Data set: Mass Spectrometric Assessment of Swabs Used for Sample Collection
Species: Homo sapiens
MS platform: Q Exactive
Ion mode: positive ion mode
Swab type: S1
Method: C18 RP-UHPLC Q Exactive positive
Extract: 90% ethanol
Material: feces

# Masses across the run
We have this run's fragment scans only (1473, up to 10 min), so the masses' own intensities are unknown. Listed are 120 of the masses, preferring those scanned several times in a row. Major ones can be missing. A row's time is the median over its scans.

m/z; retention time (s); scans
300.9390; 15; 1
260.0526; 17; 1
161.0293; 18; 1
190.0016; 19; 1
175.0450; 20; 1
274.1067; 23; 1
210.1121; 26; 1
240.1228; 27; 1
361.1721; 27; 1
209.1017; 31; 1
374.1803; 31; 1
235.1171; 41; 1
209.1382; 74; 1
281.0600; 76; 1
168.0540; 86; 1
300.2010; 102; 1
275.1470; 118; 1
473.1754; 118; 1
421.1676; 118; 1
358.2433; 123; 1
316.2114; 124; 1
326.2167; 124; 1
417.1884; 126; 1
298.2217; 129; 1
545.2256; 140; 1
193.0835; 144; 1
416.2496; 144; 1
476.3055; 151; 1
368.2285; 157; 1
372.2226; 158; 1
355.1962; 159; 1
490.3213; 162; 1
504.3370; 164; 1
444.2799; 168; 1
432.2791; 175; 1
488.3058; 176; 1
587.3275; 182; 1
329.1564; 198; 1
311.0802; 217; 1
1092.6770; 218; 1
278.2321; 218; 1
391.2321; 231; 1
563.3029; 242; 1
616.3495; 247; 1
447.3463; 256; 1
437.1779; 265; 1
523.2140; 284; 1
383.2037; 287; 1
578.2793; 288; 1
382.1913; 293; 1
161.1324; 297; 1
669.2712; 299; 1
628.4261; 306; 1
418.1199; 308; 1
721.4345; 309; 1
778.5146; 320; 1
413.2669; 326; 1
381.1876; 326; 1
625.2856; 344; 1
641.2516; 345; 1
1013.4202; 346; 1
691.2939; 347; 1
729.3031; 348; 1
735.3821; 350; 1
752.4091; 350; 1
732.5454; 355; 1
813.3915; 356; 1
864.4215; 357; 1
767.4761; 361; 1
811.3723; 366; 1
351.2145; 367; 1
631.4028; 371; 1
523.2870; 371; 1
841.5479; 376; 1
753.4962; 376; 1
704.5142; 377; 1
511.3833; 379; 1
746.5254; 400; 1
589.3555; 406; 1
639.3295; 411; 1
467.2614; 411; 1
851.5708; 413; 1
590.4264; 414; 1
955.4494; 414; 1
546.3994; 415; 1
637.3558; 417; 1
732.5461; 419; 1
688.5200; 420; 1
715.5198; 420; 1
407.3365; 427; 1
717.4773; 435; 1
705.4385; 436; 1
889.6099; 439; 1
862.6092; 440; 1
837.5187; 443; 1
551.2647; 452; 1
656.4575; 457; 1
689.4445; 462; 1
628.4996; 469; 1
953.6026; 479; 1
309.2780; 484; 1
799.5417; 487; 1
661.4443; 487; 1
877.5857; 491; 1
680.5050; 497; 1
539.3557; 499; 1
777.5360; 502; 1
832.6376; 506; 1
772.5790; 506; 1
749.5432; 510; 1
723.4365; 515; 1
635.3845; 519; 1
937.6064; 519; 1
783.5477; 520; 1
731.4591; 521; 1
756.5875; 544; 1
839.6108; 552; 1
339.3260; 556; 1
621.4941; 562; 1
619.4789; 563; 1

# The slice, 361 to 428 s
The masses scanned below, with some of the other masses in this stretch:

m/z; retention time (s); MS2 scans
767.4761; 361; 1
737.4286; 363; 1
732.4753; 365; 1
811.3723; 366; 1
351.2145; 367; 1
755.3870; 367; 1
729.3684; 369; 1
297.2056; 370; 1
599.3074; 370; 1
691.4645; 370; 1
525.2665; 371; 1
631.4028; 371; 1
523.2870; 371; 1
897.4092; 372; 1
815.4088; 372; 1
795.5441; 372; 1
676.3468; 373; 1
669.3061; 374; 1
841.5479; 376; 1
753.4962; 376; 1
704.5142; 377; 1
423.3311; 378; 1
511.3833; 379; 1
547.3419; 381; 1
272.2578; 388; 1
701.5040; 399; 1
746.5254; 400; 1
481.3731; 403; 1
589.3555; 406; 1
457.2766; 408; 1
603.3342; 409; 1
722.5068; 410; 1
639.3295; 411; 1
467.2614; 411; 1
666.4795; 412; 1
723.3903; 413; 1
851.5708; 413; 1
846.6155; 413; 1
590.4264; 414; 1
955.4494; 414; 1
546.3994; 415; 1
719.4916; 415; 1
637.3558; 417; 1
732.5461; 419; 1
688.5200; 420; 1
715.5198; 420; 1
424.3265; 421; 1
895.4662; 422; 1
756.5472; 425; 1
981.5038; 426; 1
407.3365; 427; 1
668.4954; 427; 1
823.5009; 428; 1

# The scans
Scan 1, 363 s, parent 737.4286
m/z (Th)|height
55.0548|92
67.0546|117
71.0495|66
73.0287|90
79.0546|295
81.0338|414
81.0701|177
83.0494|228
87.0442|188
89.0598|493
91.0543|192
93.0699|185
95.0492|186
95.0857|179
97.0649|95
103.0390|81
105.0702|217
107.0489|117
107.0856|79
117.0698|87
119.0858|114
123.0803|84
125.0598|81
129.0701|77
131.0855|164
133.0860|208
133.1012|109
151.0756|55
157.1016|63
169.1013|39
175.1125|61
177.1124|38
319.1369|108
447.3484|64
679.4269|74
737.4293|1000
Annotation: Tentatively CCCCCCCCCC(=O)OCCOCCOCCOCCOCCOCCOCCOCCOCCOCCOCCOCC(=O)O (C34H66O15, [M+Na]+). Estimated probability 0.57.
Chance of each structure for C34H66O15 [M+Na]+:
- CCCCCCCCCC(=O)OCCOCCOCCOCCOCCOCCOCCOCCOCCOCCOCCOCC(=O)O, p=57%
- other, p=43%
Assigned peaks:
- 737.4293 C34H66NaO15+ (precursor)
- 319.1369 C12H24NaO8+
- 175.1125 C12H15O+
- 169.1013 C13H13+
- 157.1016 C12H13+
- 151.0756 C9H11O2+
- 131.0855 C10H11+
- 129.0701 C10H9+
- 125.0598 C7H9O2+
- 123.0803 C8H11O+
- 119.0858 C9H11+
- 117.0698 C9H9+
- 107.0856 C8H11+
- 107.0489 C7H7O+
- 105.0702 C8H9+
- 103.0390 C4H7O3+
- 97.0649 C6H9O+
- 95.0857 C7H11+
- 95.0492 C6H7O+
- 93.0699 C7H9+
- 91.0543 C7H7+
- 89.0598 C4H9O2+
- 87.0442 C4H7O2+
- 83.0494 C5H7O+
- 81.0701 C6H9+
- 81.0338 C5H5O+
- 79.0546 C6H7+
- 73.0287 C3H5O2+
- 71.0495 C4H7O+
- 67.0546 C5H7+
- 55.0548 C4H7+

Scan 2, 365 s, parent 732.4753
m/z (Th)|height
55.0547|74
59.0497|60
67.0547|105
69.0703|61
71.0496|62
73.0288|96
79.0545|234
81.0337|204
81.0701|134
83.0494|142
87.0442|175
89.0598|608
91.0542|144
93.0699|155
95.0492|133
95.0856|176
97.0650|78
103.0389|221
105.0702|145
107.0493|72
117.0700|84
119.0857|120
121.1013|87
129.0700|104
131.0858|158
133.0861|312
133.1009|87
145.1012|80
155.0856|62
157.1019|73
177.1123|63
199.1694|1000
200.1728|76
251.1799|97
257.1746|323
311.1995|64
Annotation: Elutes with scan 1, and together they fit one molecule, C34H66O15, as [M+Na]+ there and [M+NH4]+ here. That would make the ion C34H70NO15+.
Chance of each structure for C34H66O15 [M+NH4]+:
- CCCCCCCCCC(=O)OCCOCCOCCOCCOCCOCCOCCOCCOCCOCCOCCOCC(=O)O, p=40%
- CCCCCCCCCC(=O)OCCOC(=O)COCCOCCOCCOCCOCCOCCOCCOCCOCCOCCO (in silico), p=4%
- other, p=56%
Assigned peaks:
- 311.1995 C21H27O2+
- 257.1746 C14H25O4+
- 251.1799 C19H23+
- 199.1694 C12H23O2+
- 157.1019 C12H13+
- 155.0856 C12H11+
- 145.1012 C11H13+
- 131.0858 C10H11+
- 129.0700 C10H9+
- 121.1013 C9H13+
- 119.0857 C9H11+
- 117.0700 C9H9+
- 107.0493 C7H7O+
- 105.0702 C8H9+
- 103.0389 C4H7O3+
- 97.0650 C6H9O+
- 95.0856 C7H11+
- 95.0492 C6H7O+
- 93.0699 C7H9+
- 91.0542 C7H7+
- 89.0598 C4H9O2+
- 87.0442 C4H7O2+
- 83.0494 C5H7O+
- 81.0701 C6H9+
- 81.0337 C5H5O+
- 79.0545 C6H7+
- 73.0288 C3H5O2+
- 71.0496 C4H7O+
- 69.0703 C5H9+
- 67.0547 C5H7+
- 59.0497 C3H7O+
- 55.0547 C4H7+

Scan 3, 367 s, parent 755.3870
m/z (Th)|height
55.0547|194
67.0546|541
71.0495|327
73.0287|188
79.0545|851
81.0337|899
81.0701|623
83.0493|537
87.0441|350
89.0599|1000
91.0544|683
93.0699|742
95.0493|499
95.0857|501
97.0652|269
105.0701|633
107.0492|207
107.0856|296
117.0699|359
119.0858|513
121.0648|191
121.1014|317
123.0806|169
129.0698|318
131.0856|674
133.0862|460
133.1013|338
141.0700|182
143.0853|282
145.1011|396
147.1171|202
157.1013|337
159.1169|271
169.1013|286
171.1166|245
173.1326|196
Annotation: By mass alone: 173.1326 C13H17+, 171.1166 C13H15+, 169.1013 C13H13+, 159.1169 C12H15+, 157.1013 C12H13+, 147.1171 C11H15+, 145.1011 C11H13+, 143.0853 C11H11+, 141.0700 C11H9+, 131.0856 C10H11+, 129.0698 C10H9+, 123.0806 C8H11O+, 121.1014 C9H13+, 121.0648 C8H9O+, 119.0858 C9H11+, 117.0699 C9H9+, 107.0856 C8H11+, 107.0492 C7H7O+, 105.0701 C8H9+, 97.0652 C6H9O+, 95.0857 C7H11+, 95.0493 C6H7O+, 93.0699 C7H9+, 91.0544 C7H7+, 89.0599 C4H9O2+, 87.0441 C4H7O2+, 83.0493 C5H7O+, 81.0701 C6H9+, 81.0337 C5H5O+, 79.0545 C6H7+, 73.0287 C3H5O2+, 71.0495 C4H7O+, 67.0546 C5H7+, 55.0547 C4H7+. Often a marker: 91.0544 (benzyl or tropylium), 89.0599 (polyethylene glycol unit); isomers are possible. Tentative formulas, best first: C38H59O15+, score 0.13; C35H63O15S+, score 0.11. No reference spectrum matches.

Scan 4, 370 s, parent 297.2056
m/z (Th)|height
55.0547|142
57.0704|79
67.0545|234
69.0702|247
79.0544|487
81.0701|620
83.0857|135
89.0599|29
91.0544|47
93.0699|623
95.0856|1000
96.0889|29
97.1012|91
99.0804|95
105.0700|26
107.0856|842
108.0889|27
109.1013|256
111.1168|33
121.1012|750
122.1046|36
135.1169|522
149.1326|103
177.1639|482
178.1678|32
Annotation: Tentative formulas, best first: C17H29O4+, score 0.90. Assuming C17H29O4+: assigned product ions: 177.1639 C13H21+, 149.1326 C11H17+, 135.1169 C10H15+, 121.1012 C9H13+, 109.1013 C8H13+, 107.0856 C8H11+, 99.0804 C6H11O+, 97.1012 C7H13+, 95.0856 C7H11+, 93.0699 C7H9+, 91.0544 C7H7+, 83.0857 C6H11+, 81.0701 C6H9+, 79.0544 C6H7+, 69.0702 C5H9+, 67.0545 C5H7+, 57.0704 C4H9+, 55.0547 C4H7+. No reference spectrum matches.

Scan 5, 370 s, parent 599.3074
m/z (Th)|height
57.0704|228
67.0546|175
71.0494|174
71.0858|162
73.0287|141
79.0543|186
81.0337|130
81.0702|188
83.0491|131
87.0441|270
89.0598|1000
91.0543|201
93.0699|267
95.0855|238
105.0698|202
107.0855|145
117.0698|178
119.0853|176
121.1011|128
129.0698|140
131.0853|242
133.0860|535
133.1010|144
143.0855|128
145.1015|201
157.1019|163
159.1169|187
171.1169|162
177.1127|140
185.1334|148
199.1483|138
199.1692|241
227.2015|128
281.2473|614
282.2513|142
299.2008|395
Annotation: By mass alone: 171.1169 C13H15+, 159.1169 C12H15+, 157.1019 C12H13+, 145.1015 C11H13+, 143.0855 C11H11+, 131.0853 C10H11+, 129.0698 C10H9+, 121.1011 C9H13+, 119.0853 C9H11+, 117.0698 C9H9+, 107.0855 C8H11+, 105.0698 C8H9+, 95.0855 C7H11+, 93.0699 C7H9+, 91.0543 C7H7+, 89.0598 C4H9O2+, 87.0441 C4H7O2+, 83.0491 C5H7O+, 81.0702 C6H9+, 81.0337 C5H5O+, 79.0543 C6H7+, 73.0287 C3H5O2+, 71.0858 C5H11+, 71.0494 C4H7O+, 67.0546 C5H7+, 57.0704 C4H9+. Often a marker: 91.0543 (benzyl or tropylium), 89.0598 (polyethylene glycol unit); isomers are possible. Tentative formulas, best first: C30H47O12+, score 0.21. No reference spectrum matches.

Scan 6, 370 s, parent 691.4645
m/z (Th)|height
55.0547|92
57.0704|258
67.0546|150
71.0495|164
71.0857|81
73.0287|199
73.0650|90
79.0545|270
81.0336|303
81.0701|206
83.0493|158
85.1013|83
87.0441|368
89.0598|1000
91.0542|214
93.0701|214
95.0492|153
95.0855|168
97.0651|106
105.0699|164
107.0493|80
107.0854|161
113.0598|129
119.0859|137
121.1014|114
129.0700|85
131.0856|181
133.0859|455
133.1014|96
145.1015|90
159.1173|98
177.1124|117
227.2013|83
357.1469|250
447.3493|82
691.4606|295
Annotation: By mass alone: 159.1173 C12H15+, 145.1015 C11H13+, 131.0856 C10H11+, 129.0700 C10H9+, 121.1014 C9H13+, 119.0859 C9H11+, 113.0598 C6H9O2+, 107.0854 C8H11+, 107.0493 C7H7O+, 105.0699 C8H9+, 97.0651 C6H9O+, 95.0855 C7H11+, 95.0492 C6H7O+, 93.0701 C7H9+, 91.0542 C7H7+, 89.0598 C4H9O2+, 87.0441 C4H7O2+, 85.1013 C6H13+, 83.0493 C5H7O+, 81.0701 C6H9+, 81.0336 C5H5O+, 79.0545 C6H7+, 73.0650 C4H9O+, 73.0287 C3H5O2+, 71.0857 C5H11+, 71.0495 C4H7O+, 67.0546 C5H7+, 57.0704 C4H9+, 55.0547 C4H7+. Often a marker: 91.0542 (benzyl or tropylium), 89.0598 (polyethylene glycol unit); isomers are possible. Tentative formulas, best first: C36H67O12+, score 0.12. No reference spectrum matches.

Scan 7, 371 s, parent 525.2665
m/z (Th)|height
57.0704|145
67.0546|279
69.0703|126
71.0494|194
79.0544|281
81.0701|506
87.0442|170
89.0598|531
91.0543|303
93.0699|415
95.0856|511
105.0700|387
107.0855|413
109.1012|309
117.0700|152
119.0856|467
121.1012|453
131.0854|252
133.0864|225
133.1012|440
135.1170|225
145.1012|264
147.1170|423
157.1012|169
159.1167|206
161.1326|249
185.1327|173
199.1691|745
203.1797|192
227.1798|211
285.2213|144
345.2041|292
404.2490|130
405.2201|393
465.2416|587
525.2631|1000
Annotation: Precursor loses C6H12O6 to 345.2041. By mass alone: 161.1326 C12H17+, 159.1167 C12H15+, 157.1012 C12H13+, 147.1170 C11H15+, 145.1012 C11H13+, 135.1170 C10H15+, 131.0854 C10H11+, 121.1012 C9H13+, 119.0856 C9H11+, 117.0700 C9H9+, 109.1012 C8H13+, 107.0855 C8H11+, 105.0700 C8H9+, 95.0856 C7H11+, 93.0699 C7H9+, 91.0543 C7H7+, 89.0598 C4H9O2+, 87.0442 C4H7O2+, 81.0701 C6H9+, 79.0544 C6H7+, 71.0494 C4H7O+, 69.0703 C5H9+, 67.0546 C5H7+, 57.0704 C4H9+. Often a marker: 91.0543 (benzyl or tropylium), 89.0598 (polyethylene glycol unit); isomers are possible. No confident formula. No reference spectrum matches.

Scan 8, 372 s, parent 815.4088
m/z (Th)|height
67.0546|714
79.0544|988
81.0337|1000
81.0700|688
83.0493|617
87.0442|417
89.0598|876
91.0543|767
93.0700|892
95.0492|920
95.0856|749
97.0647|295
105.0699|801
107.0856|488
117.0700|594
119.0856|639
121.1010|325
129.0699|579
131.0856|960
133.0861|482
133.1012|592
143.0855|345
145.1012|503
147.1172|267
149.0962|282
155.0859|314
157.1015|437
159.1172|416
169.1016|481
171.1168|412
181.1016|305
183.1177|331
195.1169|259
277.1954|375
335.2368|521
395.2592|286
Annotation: By mass alone: 171.1168 C13H15+, 169.1016 C13H13+, 159.1172 C12H15+, 157.1015 C12H13+, 155.0859 C12H11+, 149.0962 C10H13O+, 147.1172 C11H15+, 145.1012 C11H13+, 143.0855 C11H11+, 131.0856 C10H11+, 129.0699 C10H9+, 121.1010 C9H13+, 119.0856 C9H11+, 117.0700 C9H9+, 107.0856 C8H11+, 105.0699 C8H9+, 97.0647 C6H9O+, 95.0856 C7H11+, 95.0492 C6H7O+, 93.0700 C7H9+, 91.0543 C7H7+, 89.0598 C4H9O2+, 87.0442 C4H7O2+, 83.0493 C5H7O+, 81.0700 C6H9+, 81.0337 C5H5O+, 79.0544 C6H7+, 67.0546 C5H7+. Often a marker: 91.0543 (benzyl or tropylium), 89.0598 (polyethylene glycol unit); isomers are possible. No confident formula. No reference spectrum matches.

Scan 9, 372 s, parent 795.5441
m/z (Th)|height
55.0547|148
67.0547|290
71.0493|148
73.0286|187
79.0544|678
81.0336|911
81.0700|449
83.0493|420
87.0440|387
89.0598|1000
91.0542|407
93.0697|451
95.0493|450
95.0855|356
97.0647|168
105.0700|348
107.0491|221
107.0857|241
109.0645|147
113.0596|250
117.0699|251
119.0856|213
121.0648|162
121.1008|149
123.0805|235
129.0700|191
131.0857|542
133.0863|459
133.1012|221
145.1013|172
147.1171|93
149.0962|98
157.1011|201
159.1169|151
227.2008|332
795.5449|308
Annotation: Tentatively CC(O)COC(C)COC(C)COC(C)COC(C)COC(C)COC(C)COC(C)COC(C)COC(C)COC(C)COC(C)COC(C)CO (C39H80O14, [M+Na]+). This ion alone may not settle the call. Estimated probability 0.54.
Assigned peaks:
- 795.5449 C39H80NaO14+ (precursor)
- 227.2008 C14H27O2+
- 159.1169 C12H15+
- 157.1011 C12H13+
- 149.0962 C10H13O+
- 147.1171 C11H15+
- 145.1013 C11H13+
- 131.0857 C10H11+
- 129.0700 C10H9+
- 123.0805 C8H11O+
- 121.1008 C9H13+
- 121.0648 C8H9O+
- 119.0856 C9H11+
- 117.0699 C9H9+
- 113.0596 C6H9O2+
- 109.0645 C7H9O+
- 107.0857 C8H11+
- 107.0491 C7H7O+
- 105.0700 C8H9+
- 97.0647 C6H9O+
- 95.0855 C7H11+
- 95.0493 C6H7O+
- 93.0697 C7H9+
- 91.0542 C7H7+
- 89.0598 C4H9O2+
- 87.0440 C4H7O2+
- 83.0493 C5H7O+
- 81.0700 C6H9+
- 81.0336 C5H5O+
- 79.0544 C6H7+
- 73.0286 C3H5O2+
- 71.0493 C4H7O+
- 67.0547 C5H7+
- 55.0547 C4H7+

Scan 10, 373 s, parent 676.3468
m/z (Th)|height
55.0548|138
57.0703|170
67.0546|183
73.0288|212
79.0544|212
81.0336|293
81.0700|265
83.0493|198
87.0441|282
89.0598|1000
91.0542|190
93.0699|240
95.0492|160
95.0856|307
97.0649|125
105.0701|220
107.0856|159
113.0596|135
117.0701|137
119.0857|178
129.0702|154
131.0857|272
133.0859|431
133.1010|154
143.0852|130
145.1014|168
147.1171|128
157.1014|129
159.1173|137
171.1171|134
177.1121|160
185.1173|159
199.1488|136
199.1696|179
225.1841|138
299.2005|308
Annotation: By mass alone: 171.1171 C13H15+, 159.1173 C12H15+, 157.1014 C12H13+, 147.1171 C11H15+, 145.1014 C11H13+, 143.0852 C11H11+, 131.0857 C10H11+, 129.0702 C10H9+, 119.0857 C9H11+, 117.0701 C9H9+, 107.0856 C8H11+, 105.0701 C8H9+, 97.0649 C6H9O+, 95.0856 C7H11+, 95.0492 C6H7O+, 93.0699 C7H9+, 91.0542 C7H7+, 89.0598 C4H9O2+, 87.0441 C4H7O2+, 83.0493 C5H7O+, 81.0700 C6H9+, 81.0336 C5H5O+, 79.0544 C6H7+, 73.0288 C3H5O2+, 67.0546 C5H7+, 57.0703 C4H9+, 55.0548 C4H7+. Often a marker: 91.0542 (benzyl or tropylium), 89.0598 (polyethylene glycol unit); isomers are possible. Tentative formulas, best first: C39H50NO9+, score 0.35. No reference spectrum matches.

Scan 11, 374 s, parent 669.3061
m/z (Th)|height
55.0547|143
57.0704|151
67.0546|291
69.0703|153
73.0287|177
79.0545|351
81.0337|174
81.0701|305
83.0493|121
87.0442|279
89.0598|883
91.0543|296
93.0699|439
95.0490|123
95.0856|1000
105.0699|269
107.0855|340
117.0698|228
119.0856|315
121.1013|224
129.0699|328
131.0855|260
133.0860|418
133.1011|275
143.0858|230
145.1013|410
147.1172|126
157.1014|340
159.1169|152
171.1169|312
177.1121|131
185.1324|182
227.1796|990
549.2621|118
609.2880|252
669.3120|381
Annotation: Precursor loses C2H4O2 to 609.2880. By mass alone: 171.1169 C13H15+, 159.1169 C12H15+, 157.1014 C12H13+, 147.1172 C11H15+, 145.1013 C11H13+, 143.0858 C11H11+, 131.0855 C10H11+, 129.0699 C10H9+, 121.1013 C9H13+, 119.0856 C9H11+, 117.0698 C9H9+, 107.0855 C8H11+, 105.0699 C8H9+, 95.0856 C7H11+, 95.0490 C6H7O+, 93.0699 C7H9+, 91.0543 C7H7+, 89.0598 C4H9O2+, 87.0442 C4H7O2+, 83.0493 C5H7O+, 81.0701 C6H9+, 81.0337 C5H5O+, 79.0545 C6H7+, 73.0287 C3H5O2+, 69.0703 C5H9+, 67.0546 C5H7+, 57.0704 C4H9+, 55.0547 C4H7+. Often a marker: 91.0543 (benzyl or tropylium), 89.0598 (polyethylene glycol unit); isomers are possible. Tentative formulas, best first: C40H45O9+, score 0.35. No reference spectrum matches.

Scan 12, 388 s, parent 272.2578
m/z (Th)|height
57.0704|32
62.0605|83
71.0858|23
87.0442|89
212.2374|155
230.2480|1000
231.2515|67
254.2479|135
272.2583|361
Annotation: [M+H]+ of C16H33NO2; a weak lead is N-dodecyl-N-(2-hydroxyethyl)acetamide, CCCCCCCCCCCCN(CCO)C(C)=O or something close to it. Estimated probability 0.69. Class: Carboxylic acids and derivatives.
Assigned peaks:
- 272.2583 C16H34NO2+ (precursor)
- 254.2479 C16H32NO+
- 230.2480 C14H32NO+
- 212.2374 C14H30N+
- 87.0442 C4H7O2+
- 62.0605 C2H8NO+

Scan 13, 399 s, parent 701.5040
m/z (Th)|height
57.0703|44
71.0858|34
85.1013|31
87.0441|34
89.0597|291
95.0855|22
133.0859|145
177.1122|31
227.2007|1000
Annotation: Ion formula probably C35H73O13+. Estimated probability 0.78. Class: Organooxygen compounds. This scan alone may not settle the call.
Assigned peaks:
- 227.2007 C14H27O2+
- 89.0597 C4H9O2+
- 57.0703 C4H9+

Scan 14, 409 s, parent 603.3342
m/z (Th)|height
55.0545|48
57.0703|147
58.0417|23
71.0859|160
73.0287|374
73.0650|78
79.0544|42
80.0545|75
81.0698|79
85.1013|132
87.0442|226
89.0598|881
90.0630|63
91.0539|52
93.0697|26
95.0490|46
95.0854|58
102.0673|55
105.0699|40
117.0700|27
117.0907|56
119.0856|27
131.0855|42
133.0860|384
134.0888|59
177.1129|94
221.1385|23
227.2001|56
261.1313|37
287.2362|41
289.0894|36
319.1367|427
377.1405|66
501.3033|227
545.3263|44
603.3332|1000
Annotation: By mass alone: 95.0854 C7H11+, 91.0539 C7H7+, 89.0598 C4H9O2+, 87.0442 C4H7O2+, 85.1013 C6H13+, 81.0698 C6H9+, 73.0650 C4H9O+, 73.0287 C3H5O2+, 71.0859 C5H11+, 57.0703 C4H9+, 55.0545 C4H7+. Often a marker: 89.0598 (polyethylene glycol unit); isomers are possible. Tentative formulas, best first: C34H51O7S+, score 0.50; C28H52NaO12+, score 0.12. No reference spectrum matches.

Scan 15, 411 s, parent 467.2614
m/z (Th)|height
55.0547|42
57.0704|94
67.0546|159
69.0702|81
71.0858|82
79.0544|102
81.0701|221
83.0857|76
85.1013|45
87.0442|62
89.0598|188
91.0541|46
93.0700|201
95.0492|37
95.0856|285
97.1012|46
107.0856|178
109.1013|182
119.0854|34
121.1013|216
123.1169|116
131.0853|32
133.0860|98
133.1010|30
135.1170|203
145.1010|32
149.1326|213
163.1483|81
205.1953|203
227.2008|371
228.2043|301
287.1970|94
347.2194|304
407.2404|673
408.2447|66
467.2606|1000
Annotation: Ion C23H40NaO8+, likely [M+Na]+ of C23H40O8; structure open. This scan alone may not settle the call. Estimated probability 0.71.
Assigned peaks:
- 467.2606 C23H40NaO8+ (precursor)
- 407.2404 C21H36NaO6+
- 347.2194 C19H32NaO4+
- 287.1970 C17H28NaO2+
- 227.2008 C14H27O2+
- 205.1953 C15H25+
- 163.1483 C12H19+
- 149.1326 C11H17+
- 145.1010 C11H13+
- 135.1170 C10H15+
- 131.0853 C10H11+
- 123.1169 C9H15+
- 121.1013 C9H13+
- 119.0854 C9H11+
- 109.1013 C8H13+
- 107.0856 C8H11+
- 97.1012 C7H13+
- 95.0856 C7H11+
- 95.0492 C6H7O+
- 93.0700 C7H9+
- 91.0541 C7H7+
- 89.0598 C4H9O2+
- 87.0442 C4H7O2+
- 85.1013 C6H13+
- 83.0857 C6H11+
- 81.0701 C6H9+
- 79.0544 C6H7+
- 71.0858 C5H11+
- 69.0702 C5H9+
- 67.0546 C5H7+
- 57.0704 C4H9+
- 55.0547 C4H7+

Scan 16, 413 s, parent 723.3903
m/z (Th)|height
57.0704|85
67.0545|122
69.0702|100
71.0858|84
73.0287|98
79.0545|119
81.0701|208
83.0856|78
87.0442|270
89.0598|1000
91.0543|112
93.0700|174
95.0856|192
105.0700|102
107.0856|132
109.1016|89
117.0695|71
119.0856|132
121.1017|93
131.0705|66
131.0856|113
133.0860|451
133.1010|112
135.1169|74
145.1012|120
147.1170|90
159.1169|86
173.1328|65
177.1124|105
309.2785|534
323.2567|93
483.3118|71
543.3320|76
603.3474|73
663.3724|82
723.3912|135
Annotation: By mass alone: 173.1328 C13H17+, 159.1169 C12H15+, 147.1170 C11H15+, 145.1012 C11H13+, 135.1169 C10H15+, 131.0856 C10H11+, 131.0705 C6H11O3+, 121.1017 C9H13+, 119.0856 C9H11+, 117.0695 C9H9+, 109.1016 C8H13+, 107.0856 C8H11+, 105.0700 C8H9+, 95.0856 C7H11+, 93.0700 C7H9+, 91.0543 C7H7+, 89.0598 C4H9O2+, 87.0442 C4H7O2+, 83.0856 C6H11+, 81.0701 C6H9+, 79.0545 C6H7+, 73.0287 C3H5O2+, 71.0858 C5H11+, 69.0702 C5H9+, 67.0545 C5H7+, 57.0704 C4H9+. Often a marker: 89.0598 (polyethylene glycol unit); isomers are possible. Tentative formulas, best first: C33H59N2O15+, score 0.18. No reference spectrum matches.

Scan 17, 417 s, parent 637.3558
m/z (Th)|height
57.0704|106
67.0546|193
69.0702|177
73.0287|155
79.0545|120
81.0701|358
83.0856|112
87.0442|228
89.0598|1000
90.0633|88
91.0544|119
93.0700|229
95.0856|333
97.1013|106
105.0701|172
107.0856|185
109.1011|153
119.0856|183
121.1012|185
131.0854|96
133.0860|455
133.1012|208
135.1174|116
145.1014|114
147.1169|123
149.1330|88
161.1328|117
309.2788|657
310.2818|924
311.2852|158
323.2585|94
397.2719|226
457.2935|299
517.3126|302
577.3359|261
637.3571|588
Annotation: Precursor loses C2H4O2 to 577.3359, C6H12O6 to 457.2935. By mass alone: 161.1328 C12H17+, 149.1330 C11H17+, 147.1169 C11H15+, 145.1014 C11H13+, 135.1174 C10H15+, 131.0854 C10H11+, 121.1012 C9H13+, 119.0856 C9H11+, 109.1011 C8H13+, 107.0856 C8H11+, 105.0701 C8H9+, 97.1013 C7H13+, 95.0856 C7H11+, 93.0700 C7H9+, 91.0544 C7H7+, 89.0598 C4H9O2+, 87.0442 C4H7O2+, 83.0856 C6H11+, 81.0701 C6H9+, 79.0545 C6H7+, 73.0287 C3H5O2+, 69.0702 C5H9+, 67.0546 C5H7+, 57.0704 C4H9+. Often a marker: 89.0598 (polyethylene glycol unit); isomers are possible. No confident formula. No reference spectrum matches.

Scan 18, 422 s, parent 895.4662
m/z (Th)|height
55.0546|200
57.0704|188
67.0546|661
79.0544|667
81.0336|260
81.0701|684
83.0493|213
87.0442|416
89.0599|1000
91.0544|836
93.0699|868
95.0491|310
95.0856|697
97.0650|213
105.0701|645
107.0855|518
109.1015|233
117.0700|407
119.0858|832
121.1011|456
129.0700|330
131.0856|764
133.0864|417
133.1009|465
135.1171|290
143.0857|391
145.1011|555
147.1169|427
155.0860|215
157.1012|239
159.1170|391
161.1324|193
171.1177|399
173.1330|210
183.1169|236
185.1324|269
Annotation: By mass alone: 173.1330 C13H17+, 171.1177 C13H15+, 161.1324 C12H17+, 159.1170 C12H15+, 157.1012 C12H13+, 155.0860 C12H11+, 147.1169 C11H15+, 145.1011 C11H13+, 143.0857 C11H11+, 135.1171 C10H15+, 131.0856 C10H11+, 129.0700 C10H9+, 121.1011 C9H13+, 119.0858 C9H11+, 117.0700 C9H9+, 109.1015 C8H13+, 107.0855 C8H11+, 105.0701 C8H9+, 97.0650 C6H9O+, 95.0856 C7H11+, 95.0491 C6H7O+, 93.0699 C7H9+, 91.0544 C7H7+, 89.0599 C4H9O2+, 87.0442 C4H7O2+, 83.0493 C5H7O+, 81.0701 C6H9+, 81.0336 C5H5O+, 79.0544 C6H7+, 67.0546 C5H7+, 57.0704 C4H9+, 55.0546 C4H7+. Often a marker: 91.0544 (benzyl or tropylium), 89.0599 (polyethylene glycol unit); isomers are possible. No confident formula. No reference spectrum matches.

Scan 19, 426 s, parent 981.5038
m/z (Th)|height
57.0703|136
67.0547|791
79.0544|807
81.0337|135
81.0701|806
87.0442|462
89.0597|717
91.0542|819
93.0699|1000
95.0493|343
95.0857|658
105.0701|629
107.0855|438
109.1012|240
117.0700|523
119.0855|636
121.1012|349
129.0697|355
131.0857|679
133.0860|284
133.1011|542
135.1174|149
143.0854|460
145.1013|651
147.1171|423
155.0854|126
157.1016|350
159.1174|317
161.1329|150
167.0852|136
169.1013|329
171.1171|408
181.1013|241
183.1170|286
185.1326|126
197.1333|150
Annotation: By mass alone: 171.1171 C13H15+, 169.1013 C13H13+, 161.1329 C12H17+, 159.1174 C12H15+, 157.1016 C12H13+, 155.0854 C12H11+, 147.1171 C11H15+, 145.1013 C11H13+, 143.0854 C11H11+, 135.1174 C10H15+, 131.0857 C10H11+, 129.0697 C10H9+, 121.1012 C9H13+, 119.0855 C9H11+, 117.0700 C9H9+, 109.1012 C8H13+, 107.0855 C8H11+, 105.0701 C8H9+, 95.0857 C7H11+, 95.0493 C6H7O+, 93.0699 C7H9+, 91.0542 C7H7+, 89.0597 C4H9O2+, 87.0442 C4H7O2+, 81.0701 C6H9+, 81.0337 C5H5O+, 79.0544 C6H7+, 67.0547 C5H7+, 57.0703 C4H9+. Often a marker: 91.0542 (benzyl or tropylium), 89.0597 (polyethylene glycol unit); isomers are possible. No confident formula. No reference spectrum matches.

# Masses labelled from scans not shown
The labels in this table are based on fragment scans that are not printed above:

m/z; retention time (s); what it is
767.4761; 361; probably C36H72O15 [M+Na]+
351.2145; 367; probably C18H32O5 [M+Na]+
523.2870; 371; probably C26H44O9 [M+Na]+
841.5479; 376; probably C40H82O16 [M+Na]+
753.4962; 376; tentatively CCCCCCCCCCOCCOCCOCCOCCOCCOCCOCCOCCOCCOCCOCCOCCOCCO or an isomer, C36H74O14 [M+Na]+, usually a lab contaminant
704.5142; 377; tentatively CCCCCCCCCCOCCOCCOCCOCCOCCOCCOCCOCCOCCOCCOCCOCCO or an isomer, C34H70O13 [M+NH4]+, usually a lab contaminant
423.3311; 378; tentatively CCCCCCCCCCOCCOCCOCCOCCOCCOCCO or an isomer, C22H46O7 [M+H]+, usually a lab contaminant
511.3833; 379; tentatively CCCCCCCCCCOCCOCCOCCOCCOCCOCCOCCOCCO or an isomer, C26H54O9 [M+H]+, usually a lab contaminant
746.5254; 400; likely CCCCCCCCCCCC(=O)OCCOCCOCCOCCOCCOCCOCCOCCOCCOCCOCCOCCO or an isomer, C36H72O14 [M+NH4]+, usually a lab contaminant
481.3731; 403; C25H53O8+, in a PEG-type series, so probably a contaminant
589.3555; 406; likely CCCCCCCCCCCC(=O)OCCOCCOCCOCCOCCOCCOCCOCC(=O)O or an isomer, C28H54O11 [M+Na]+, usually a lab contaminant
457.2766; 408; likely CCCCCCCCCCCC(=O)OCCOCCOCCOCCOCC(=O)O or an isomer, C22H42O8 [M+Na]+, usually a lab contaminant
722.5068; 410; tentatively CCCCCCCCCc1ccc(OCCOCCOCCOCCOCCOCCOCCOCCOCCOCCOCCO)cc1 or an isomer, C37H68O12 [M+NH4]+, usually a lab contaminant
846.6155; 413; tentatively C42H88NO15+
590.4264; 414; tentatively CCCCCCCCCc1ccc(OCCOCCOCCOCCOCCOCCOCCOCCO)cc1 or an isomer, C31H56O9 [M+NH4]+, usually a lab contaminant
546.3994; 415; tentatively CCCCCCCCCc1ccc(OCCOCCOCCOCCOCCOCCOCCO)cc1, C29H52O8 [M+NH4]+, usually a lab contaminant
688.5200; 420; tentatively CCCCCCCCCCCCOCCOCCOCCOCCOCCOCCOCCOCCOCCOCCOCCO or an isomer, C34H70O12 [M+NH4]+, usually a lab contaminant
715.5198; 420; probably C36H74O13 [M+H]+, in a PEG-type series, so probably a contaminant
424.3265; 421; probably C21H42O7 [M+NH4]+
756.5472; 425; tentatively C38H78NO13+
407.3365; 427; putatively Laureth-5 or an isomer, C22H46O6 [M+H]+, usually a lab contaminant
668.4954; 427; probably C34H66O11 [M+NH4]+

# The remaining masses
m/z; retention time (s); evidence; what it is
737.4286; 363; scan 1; tentatively CCCCCCCCCC(=O)OCCOCCOCCOCCOCCOCCOCCOCCOCCOCCOCCOCC(=O)O, C34H66O15 [M+Na]+, usually a lab contaminant
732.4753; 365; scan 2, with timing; probably [M+NH4]+ of the molecule that gives 737.4286 (C34H66O15), usually a lab contaminant
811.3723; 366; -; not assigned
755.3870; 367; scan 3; not assigned
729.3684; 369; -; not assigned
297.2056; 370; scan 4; not assigned
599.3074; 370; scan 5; not assigned
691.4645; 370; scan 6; not assigned
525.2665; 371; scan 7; not assigned
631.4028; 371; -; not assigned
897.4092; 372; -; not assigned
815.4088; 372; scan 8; not assigned
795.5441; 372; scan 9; tentatively CC(O)COC(C)COC(C)COC(C)COC(C)COC(C)COC(C)COC(C)COC(C)COC(C)COC(C)COC(C)COC(C)CO, C39H80O14 [M+Na]+, usually a lab contaminant
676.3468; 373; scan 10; not assigned
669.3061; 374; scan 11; not assigned
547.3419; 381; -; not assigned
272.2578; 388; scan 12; tentatively N-dodecyl-N-(2-hydroxyethyl)acetamide or an isomer, C16H33NO2 [M+H]+, usually a lab contaminant
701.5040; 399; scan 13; tentatively C35H73O13+, in a PEG-type series, so probably a contaminant
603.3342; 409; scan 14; not assigned
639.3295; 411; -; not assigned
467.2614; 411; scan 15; probably C23H40O8 [M+Na]+
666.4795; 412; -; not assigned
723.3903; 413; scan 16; not assigned
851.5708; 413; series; likely a PEG-type polymer or detergent, in a series with steps of C2H4O
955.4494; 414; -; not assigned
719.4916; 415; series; likely a PEG-type polymer or detergent, in a series with steps of C2H4O
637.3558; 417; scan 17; not assigned
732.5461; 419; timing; probably [M+NH4]+ of the molecule that gives 715.5198 (C36H74O13), in a PEG-type series, so probably a contaminant
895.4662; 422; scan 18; not assigned
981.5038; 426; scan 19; not assigned
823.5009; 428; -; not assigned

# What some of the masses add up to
- At 363 s, 2 masses probably come from one molecule, tentatively CCCCCCCCCC(=O)OCCOCCOCCOCCOCCOCCOCCOCCOCCOCCOCCOCC(=O)O (C34H66O15), usually a lab contaminant: 737.4286 [M+Na]+ and 732.4753 [M+NH4]+.
- At 420 s, 2 masses probably come from one molecule, C36H74O13, in a PEG-type series, so probably a contaminant: 715.5198 [M+H]+ and 732.5461 [M+NH4]+.